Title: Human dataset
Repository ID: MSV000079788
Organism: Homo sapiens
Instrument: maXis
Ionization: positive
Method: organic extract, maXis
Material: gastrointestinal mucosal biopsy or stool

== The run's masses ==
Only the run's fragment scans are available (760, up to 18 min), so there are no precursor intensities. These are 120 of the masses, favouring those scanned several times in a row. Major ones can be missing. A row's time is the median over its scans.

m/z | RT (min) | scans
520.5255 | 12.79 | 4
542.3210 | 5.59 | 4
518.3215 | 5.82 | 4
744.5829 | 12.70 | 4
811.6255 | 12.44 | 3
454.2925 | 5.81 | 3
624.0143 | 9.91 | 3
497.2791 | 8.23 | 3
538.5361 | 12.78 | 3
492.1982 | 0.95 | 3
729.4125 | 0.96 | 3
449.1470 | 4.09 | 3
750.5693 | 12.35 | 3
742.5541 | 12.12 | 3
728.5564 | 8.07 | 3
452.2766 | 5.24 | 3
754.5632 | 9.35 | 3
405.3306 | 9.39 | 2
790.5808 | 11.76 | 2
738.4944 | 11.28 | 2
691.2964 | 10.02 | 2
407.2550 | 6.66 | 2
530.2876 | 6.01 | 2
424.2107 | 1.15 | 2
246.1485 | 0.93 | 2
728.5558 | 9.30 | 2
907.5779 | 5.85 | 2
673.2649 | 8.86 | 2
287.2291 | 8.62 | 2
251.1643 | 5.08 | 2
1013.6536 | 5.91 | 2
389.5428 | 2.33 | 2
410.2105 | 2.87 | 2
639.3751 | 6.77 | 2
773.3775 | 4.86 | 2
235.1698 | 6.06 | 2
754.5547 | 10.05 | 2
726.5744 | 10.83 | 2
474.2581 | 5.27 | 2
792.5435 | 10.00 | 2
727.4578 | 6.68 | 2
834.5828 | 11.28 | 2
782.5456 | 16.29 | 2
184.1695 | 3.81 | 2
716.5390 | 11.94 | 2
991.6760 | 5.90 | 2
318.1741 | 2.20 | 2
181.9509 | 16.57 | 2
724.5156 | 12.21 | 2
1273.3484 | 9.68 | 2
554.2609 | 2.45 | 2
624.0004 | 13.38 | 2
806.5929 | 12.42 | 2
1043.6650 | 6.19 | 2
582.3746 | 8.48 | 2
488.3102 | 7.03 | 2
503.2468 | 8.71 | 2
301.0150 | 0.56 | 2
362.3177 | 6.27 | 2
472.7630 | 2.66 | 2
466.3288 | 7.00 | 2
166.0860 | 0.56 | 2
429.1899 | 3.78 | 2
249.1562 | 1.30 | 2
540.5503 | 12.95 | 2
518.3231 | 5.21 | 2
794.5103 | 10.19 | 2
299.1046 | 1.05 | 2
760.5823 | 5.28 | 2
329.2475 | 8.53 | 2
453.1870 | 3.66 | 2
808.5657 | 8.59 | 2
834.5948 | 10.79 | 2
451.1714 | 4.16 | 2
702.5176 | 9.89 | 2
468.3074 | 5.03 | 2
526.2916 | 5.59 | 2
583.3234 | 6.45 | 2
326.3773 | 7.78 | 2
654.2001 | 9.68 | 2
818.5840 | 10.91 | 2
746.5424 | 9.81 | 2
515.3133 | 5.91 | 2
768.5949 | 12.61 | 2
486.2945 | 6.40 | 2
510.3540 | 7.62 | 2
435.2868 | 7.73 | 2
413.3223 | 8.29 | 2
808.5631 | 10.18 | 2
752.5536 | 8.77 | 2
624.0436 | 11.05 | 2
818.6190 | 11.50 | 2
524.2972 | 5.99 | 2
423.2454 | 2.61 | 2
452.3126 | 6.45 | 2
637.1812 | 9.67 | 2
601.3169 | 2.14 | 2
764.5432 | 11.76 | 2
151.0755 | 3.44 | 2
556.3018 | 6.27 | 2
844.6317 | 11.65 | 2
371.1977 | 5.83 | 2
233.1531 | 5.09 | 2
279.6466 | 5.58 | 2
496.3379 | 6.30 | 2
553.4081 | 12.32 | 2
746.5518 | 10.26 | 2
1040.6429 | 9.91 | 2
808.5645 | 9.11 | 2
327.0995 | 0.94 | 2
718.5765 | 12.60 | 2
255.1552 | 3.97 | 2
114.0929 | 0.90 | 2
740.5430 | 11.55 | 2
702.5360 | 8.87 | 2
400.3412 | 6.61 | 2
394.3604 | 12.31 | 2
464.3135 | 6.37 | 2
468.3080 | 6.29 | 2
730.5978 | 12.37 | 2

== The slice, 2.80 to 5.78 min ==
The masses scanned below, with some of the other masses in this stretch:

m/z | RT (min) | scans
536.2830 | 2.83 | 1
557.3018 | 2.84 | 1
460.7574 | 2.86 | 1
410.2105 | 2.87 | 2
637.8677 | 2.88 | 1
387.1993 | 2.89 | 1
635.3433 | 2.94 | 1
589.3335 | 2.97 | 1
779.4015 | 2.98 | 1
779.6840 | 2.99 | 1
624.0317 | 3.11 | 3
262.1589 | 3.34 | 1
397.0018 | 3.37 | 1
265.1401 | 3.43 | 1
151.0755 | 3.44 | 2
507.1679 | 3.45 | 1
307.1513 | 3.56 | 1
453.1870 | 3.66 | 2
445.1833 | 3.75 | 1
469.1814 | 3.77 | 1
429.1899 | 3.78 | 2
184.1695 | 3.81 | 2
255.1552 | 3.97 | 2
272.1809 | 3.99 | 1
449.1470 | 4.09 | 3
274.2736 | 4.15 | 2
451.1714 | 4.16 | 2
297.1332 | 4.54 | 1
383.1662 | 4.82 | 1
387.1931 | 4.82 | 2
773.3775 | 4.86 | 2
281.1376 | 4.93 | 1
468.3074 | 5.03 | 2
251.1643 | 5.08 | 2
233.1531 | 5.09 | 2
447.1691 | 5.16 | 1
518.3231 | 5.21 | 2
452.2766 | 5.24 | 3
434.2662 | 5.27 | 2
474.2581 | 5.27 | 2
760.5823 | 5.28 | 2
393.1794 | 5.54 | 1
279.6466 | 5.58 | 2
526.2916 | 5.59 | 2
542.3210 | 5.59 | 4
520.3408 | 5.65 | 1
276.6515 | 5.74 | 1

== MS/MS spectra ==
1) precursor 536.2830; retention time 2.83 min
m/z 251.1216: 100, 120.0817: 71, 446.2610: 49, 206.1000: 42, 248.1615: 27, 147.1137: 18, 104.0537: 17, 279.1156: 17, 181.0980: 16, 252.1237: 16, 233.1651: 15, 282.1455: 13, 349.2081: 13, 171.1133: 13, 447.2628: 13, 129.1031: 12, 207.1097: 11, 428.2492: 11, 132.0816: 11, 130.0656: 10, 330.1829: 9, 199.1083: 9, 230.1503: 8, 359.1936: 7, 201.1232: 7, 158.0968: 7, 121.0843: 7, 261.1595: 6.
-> By mass alone: 158.0968 C11H12N+, 130.0656 C9H8N+. No confident formula. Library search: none.

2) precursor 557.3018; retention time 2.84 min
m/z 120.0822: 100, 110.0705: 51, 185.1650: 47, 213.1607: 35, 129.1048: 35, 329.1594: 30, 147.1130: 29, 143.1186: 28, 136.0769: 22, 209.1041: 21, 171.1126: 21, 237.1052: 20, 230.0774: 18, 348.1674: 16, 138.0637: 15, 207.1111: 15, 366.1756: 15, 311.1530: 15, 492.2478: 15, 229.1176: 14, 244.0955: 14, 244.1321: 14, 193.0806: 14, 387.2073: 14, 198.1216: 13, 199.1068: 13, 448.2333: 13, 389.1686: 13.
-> By mass alone: 147.1130 C6H15N2O2+, 110.0705 C5H8N3+. No confident formula. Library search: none.

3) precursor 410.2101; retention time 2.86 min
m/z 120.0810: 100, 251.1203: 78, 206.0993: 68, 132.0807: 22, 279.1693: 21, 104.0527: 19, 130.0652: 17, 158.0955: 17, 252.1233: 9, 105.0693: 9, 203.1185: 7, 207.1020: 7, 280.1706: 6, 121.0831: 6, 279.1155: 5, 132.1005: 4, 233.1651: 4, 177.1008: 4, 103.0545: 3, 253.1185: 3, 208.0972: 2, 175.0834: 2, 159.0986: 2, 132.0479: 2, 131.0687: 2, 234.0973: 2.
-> [M+H]+ of C20H31N3O4S; a weak lead is Met-Phe-Leu, CSCCC(N)C(=O)NC(Cc1ccccc1)C(=O)NC(CC(C)C)C(=O)O or something close to it. Class: Polypeptides.
Peak formulas, by exact mass: 279.1693 C15H23N2O3+; 279.1155 C14H19N2O2S+; 251.1203 C13H19N2OS+; 206.0993 C12H16NS+; 203.1185 C12H15N2O+; 158.0955 C11H12N+; 132.0807 C9H10N+; 130.0652 C9H8N+; 120.0810 C8H10N+; 105.0693 C8H9+; 104.0527 C4H10NS+
Structure candidates for C20H31N3O4S [M+H]+, most likely first: Met-Phe-Leu, CSCCC(N)C(=O)NC(Cc1ccccc1)C(=O)NC(CC(C)C)C(=O)O, p=0.44; Met-Phe-Ile, CCC(C)C(NC(=O)C(Cc1ccccc1)NC(=O)C(N)CCSC)C(=O)O, p=0.06; other, p=0.50

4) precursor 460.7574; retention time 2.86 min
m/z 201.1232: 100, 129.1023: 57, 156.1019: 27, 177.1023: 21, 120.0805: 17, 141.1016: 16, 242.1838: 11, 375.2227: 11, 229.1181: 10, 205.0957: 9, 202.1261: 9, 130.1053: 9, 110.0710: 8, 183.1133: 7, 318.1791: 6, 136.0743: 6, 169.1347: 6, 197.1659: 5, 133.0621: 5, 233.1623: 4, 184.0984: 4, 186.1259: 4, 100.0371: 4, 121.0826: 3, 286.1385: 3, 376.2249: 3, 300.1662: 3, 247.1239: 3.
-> By mass alone: 156.1019 C8H14NO2+, 129.1023 C6H13N2O+, 120.0805 C8H10N+, 110.0710 C5H8N3+. No confident formula. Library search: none.

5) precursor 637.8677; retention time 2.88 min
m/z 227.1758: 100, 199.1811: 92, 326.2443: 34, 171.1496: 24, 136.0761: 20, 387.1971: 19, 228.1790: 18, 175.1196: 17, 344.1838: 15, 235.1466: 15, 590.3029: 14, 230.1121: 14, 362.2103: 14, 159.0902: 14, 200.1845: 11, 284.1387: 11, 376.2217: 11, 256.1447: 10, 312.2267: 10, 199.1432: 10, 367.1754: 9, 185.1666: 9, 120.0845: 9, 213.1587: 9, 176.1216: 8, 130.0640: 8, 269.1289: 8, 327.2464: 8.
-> By mass alone: 171.1496 C9H19N2O+, 136.0761 C8H10NO+. No confident formula. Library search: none.

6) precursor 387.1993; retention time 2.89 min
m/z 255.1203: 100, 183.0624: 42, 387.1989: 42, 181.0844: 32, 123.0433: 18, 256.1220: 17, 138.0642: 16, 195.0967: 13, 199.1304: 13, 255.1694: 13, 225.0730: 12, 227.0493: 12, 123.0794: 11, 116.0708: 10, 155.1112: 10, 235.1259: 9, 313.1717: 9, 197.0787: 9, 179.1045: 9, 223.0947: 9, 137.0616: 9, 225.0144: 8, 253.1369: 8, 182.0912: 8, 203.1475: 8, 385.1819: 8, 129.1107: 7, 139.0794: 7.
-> By mass alone: 116.0708 C5H10NO2+. No confident formula. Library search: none.

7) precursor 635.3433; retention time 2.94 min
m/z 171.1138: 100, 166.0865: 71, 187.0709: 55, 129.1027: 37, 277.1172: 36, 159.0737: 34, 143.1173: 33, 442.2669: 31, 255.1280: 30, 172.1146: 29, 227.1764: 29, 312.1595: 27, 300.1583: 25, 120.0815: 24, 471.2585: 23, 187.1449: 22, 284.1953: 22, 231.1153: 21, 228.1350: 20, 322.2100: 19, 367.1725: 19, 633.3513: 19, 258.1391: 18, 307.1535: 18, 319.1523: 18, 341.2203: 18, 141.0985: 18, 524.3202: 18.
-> By mass alone: 166.0865 C9H12NO2+, 129.1027 C6H13N2O+. No confident formula. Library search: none.

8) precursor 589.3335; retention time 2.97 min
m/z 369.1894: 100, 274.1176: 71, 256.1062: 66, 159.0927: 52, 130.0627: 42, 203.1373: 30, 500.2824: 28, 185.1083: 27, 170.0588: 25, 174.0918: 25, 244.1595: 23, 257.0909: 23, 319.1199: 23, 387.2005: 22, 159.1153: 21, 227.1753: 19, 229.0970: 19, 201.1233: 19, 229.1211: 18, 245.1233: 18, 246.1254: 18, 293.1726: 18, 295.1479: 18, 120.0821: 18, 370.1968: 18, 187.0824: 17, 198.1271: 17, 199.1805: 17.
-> Tentative composition C29H45N6O7+.
Peak formulas, by exact mass: 370.1968 C17H28N3O6+; 295.1479 C23H19+; 293.1726 C13H21N6O2+; 274.1176 C14H16N3O3+; 257.0909 C14H13N2O3+; 246.1254 C15H18O3+•; 245.1233 C9H17N4O4+; 229.0970 C13H13N2O2+; 227.1753 C12H23N2O2+; 201.1233 C9H17N2O3+; 199.1805 C11H23N2O+; 198.1271 C14H16N+; 187.0824 C6H11N4O3+; 174.0918 C11H12NO+; 170.0588 C9H6N4+•

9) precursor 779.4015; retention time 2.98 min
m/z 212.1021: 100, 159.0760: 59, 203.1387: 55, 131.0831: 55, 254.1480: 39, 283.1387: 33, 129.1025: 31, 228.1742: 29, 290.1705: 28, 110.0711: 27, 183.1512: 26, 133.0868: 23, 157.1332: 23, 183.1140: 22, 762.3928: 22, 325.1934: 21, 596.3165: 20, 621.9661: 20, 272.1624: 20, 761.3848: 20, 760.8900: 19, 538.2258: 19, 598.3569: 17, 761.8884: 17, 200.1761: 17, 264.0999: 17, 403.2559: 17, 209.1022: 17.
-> By mass alone: 159.0760 C6H11N2O3+, 129.1025 C6H13N2O+, 110.0711 C5H8N3+. No confident formula. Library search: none.

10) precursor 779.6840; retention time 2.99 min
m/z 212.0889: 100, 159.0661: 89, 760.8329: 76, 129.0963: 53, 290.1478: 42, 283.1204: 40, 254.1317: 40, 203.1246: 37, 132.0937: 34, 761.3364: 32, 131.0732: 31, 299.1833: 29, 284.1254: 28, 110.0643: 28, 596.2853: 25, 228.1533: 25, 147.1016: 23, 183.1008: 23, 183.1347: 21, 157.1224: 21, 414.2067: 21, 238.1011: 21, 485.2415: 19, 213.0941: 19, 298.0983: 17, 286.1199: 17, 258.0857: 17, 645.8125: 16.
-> By mass alone: 157.1224 C9H17O2+, 147.1016 C7H15O3+. No confident formula. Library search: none.

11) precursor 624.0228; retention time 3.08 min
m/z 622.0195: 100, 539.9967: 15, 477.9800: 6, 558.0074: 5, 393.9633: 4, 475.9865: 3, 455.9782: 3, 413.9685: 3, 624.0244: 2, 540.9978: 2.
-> Likely inorganic or metal-containing ion.

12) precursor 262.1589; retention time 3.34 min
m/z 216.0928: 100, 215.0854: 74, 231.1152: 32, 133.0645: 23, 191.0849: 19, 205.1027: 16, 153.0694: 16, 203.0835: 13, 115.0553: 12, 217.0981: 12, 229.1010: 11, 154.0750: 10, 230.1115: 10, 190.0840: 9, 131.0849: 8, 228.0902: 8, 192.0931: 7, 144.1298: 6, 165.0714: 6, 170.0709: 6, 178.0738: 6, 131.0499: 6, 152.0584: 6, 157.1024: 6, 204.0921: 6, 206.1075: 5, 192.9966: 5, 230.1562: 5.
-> By mass alone: 131.0849 C10H11+. No confident formula. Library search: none.

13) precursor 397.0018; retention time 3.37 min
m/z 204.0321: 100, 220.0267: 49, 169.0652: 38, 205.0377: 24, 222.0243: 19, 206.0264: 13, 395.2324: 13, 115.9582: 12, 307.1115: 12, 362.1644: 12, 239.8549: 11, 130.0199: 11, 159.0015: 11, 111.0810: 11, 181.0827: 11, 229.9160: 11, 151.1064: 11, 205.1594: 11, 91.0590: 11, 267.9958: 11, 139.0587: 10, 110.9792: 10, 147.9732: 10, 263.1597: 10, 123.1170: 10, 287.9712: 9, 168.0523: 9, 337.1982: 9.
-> By mass alone: 123.1170 C9H15+, 111.0810 C7H11O+. No confident formula. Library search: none.

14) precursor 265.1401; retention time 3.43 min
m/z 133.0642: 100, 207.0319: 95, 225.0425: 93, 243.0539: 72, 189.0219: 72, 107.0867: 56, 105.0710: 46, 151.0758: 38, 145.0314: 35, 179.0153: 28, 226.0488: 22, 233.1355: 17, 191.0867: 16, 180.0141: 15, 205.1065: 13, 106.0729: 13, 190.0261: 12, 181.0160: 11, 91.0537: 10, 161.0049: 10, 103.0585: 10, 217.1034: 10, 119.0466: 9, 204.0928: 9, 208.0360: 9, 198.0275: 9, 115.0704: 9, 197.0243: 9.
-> No confident formula. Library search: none.

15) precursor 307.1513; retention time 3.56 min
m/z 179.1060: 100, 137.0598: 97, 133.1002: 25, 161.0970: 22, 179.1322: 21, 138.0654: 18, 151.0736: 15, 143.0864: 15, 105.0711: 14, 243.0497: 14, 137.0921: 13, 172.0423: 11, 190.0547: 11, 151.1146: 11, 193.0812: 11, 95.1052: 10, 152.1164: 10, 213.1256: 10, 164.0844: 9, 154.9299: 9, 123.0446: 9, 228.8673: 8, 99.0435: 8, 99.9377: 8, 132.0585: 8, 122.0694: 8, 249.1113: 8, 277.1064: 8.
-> Tentative composition C15H24NaO5+.
Peak formulas, by exact mass: 213.1256 C13H18NaO+; 179.1060 C11H15O2+; 151.0736 C7H12NaO2+; 143.0864 C11H11+; 137.0598 C8H9O2+; 133.1002 C10H13+; 123.0446 C7H7O2+; 99.0435 C5H7O2+

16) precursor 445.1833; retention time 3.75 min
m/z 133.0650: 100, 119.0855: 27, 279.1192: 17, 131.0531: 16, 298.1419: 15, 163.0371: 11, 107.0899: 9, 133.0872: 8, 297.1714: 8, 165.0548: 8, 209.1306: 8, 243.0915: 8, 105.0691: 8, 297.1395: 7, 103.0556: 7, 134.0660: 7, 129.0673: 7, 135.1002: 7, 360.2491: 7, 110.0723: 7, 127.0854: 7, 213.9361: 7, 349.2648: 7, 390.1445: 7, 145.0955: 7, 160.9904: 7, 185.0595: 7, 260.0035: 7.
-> Tentative composition C22H30NaO8+.
Peak formulas, by exact mass: 298.1419 C15H22O6+•; 279.1192 C13H20NaO5+; 185.0595 C12H9O2+; 165.0548 C9H9O3+; 163.0371 C7H8NaO3+; 133.0650 C9H9O+; 119.0855 C9H11+; 105.0691 C8H9+

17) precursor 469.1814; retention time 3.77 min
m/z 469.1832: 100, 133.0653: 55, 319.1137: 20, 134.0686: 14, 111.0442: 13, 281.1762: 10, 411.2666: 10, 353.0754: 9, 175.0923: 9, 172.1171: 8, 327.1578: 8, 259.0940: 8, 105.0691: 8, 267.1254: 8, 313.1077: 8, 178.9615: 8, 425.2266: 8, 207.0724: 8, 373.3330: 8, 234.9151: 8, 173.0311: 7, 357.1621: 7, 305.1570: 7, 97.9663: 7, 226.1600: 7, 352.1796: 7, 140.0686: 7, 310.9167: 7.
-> By mass alone: 111.0442 C6H7O2+, 105.0691 C8H9+. No confident formula. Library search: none.

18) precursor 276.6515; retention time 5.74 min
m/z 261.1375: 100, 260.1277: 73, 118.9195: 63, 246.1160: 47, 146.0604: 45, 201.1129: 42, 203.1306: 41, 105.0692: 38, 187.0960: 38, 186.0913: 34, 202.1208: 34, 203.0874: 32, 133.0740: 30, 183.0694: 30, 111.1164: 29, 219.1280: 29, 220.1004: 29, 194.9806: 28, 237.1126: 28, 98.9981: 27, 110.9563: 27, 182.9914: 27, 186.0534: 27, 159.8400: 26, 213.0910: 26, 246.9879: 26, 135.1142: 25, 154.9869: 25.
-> No confident formula. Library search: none.

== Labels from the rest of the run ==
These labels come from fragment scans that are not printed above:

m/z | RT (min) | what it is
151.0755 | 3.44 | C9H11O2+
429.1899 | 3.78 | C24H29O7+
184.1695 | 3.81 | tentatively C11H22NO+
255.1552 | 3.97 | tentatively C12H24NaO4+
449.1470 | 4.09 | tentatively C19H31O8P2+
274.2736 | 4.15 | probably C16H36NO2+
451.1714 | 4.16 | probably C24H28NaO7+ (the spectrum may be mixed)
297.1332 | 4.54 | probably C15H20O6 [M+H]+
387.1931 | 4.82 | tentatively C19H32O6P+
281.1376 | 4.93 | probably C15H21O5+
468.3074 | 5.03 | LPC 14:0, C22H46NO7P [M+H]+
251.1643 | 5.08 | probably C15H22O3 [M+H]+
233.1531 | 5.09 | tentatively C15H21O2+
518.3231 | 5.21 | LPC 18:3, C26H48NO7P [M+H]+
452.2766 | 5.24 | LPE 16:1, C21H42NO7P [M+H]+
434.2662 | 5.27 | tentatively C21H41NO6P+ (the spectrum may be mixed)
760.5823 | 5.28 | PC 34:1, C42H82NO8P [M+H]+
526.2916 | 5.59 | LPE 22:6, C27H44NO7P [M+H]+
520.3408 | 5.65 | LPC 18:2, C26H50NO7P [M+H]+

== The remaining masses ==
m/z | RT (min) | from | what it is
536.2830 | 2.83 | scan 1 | unlabelled
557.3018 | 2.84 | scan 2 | unlabelled
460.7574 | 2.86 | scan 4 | unlabelled
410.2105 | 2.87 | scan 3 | tentatively Met-Phe-Leu or an isomer, C20H31N3O4S [M+H]+
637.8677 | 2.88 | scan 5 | unlabelled
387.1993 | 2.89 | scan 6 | unlabelled
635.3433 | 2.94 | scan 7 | unlabelled
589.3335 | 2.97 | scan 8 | tentatively C29H45N6O7+
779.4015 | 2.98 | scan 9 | unlabelled
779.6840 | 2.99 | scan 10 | unlabelled
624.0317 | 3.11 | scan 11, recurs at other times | probably an inorganic or metal-containing ion (perhaps background, or a peak's tail)
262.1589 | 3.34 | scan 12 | unlabelled
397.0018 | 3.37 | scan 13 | unlabelled
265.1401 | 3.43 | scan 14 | unlabelled
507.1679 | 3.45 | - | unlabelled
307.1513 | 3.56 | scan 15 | tentatively C15H24NaO5+
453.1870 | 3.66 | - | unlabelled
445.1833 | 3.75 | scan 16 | tentatively C22H30NaO8+
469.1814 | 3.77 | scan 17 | unlabelled
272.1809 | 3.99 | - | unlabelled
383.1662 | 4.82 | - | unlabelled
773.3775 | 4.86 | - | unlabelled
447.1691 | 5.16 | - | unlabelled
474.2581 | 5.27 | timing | probably [M+Na]+ of the molecule that gives 452.2766 (LPE 16:1)
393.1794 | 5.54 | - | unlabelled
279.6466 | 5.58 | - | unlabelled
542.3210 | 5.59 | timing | probably [M+Na]+ of the molecule that gives 520.3408 (LPC 18:2)
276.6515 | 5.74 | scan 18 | unlabelled

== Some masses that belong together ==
- At 5.24 min, 2 masses probably come from one molecule, LPE 16:1 (C21H42NO7P): 452.2766 [M+H]+ and 474.2581 [M+Na]+.
- At 5.65 min, 2 masses probably come from one molecule, LPC 18:2 (C26H50NO7P): 520.3408 [M+H]+ and 542.3210 [M+Na]+.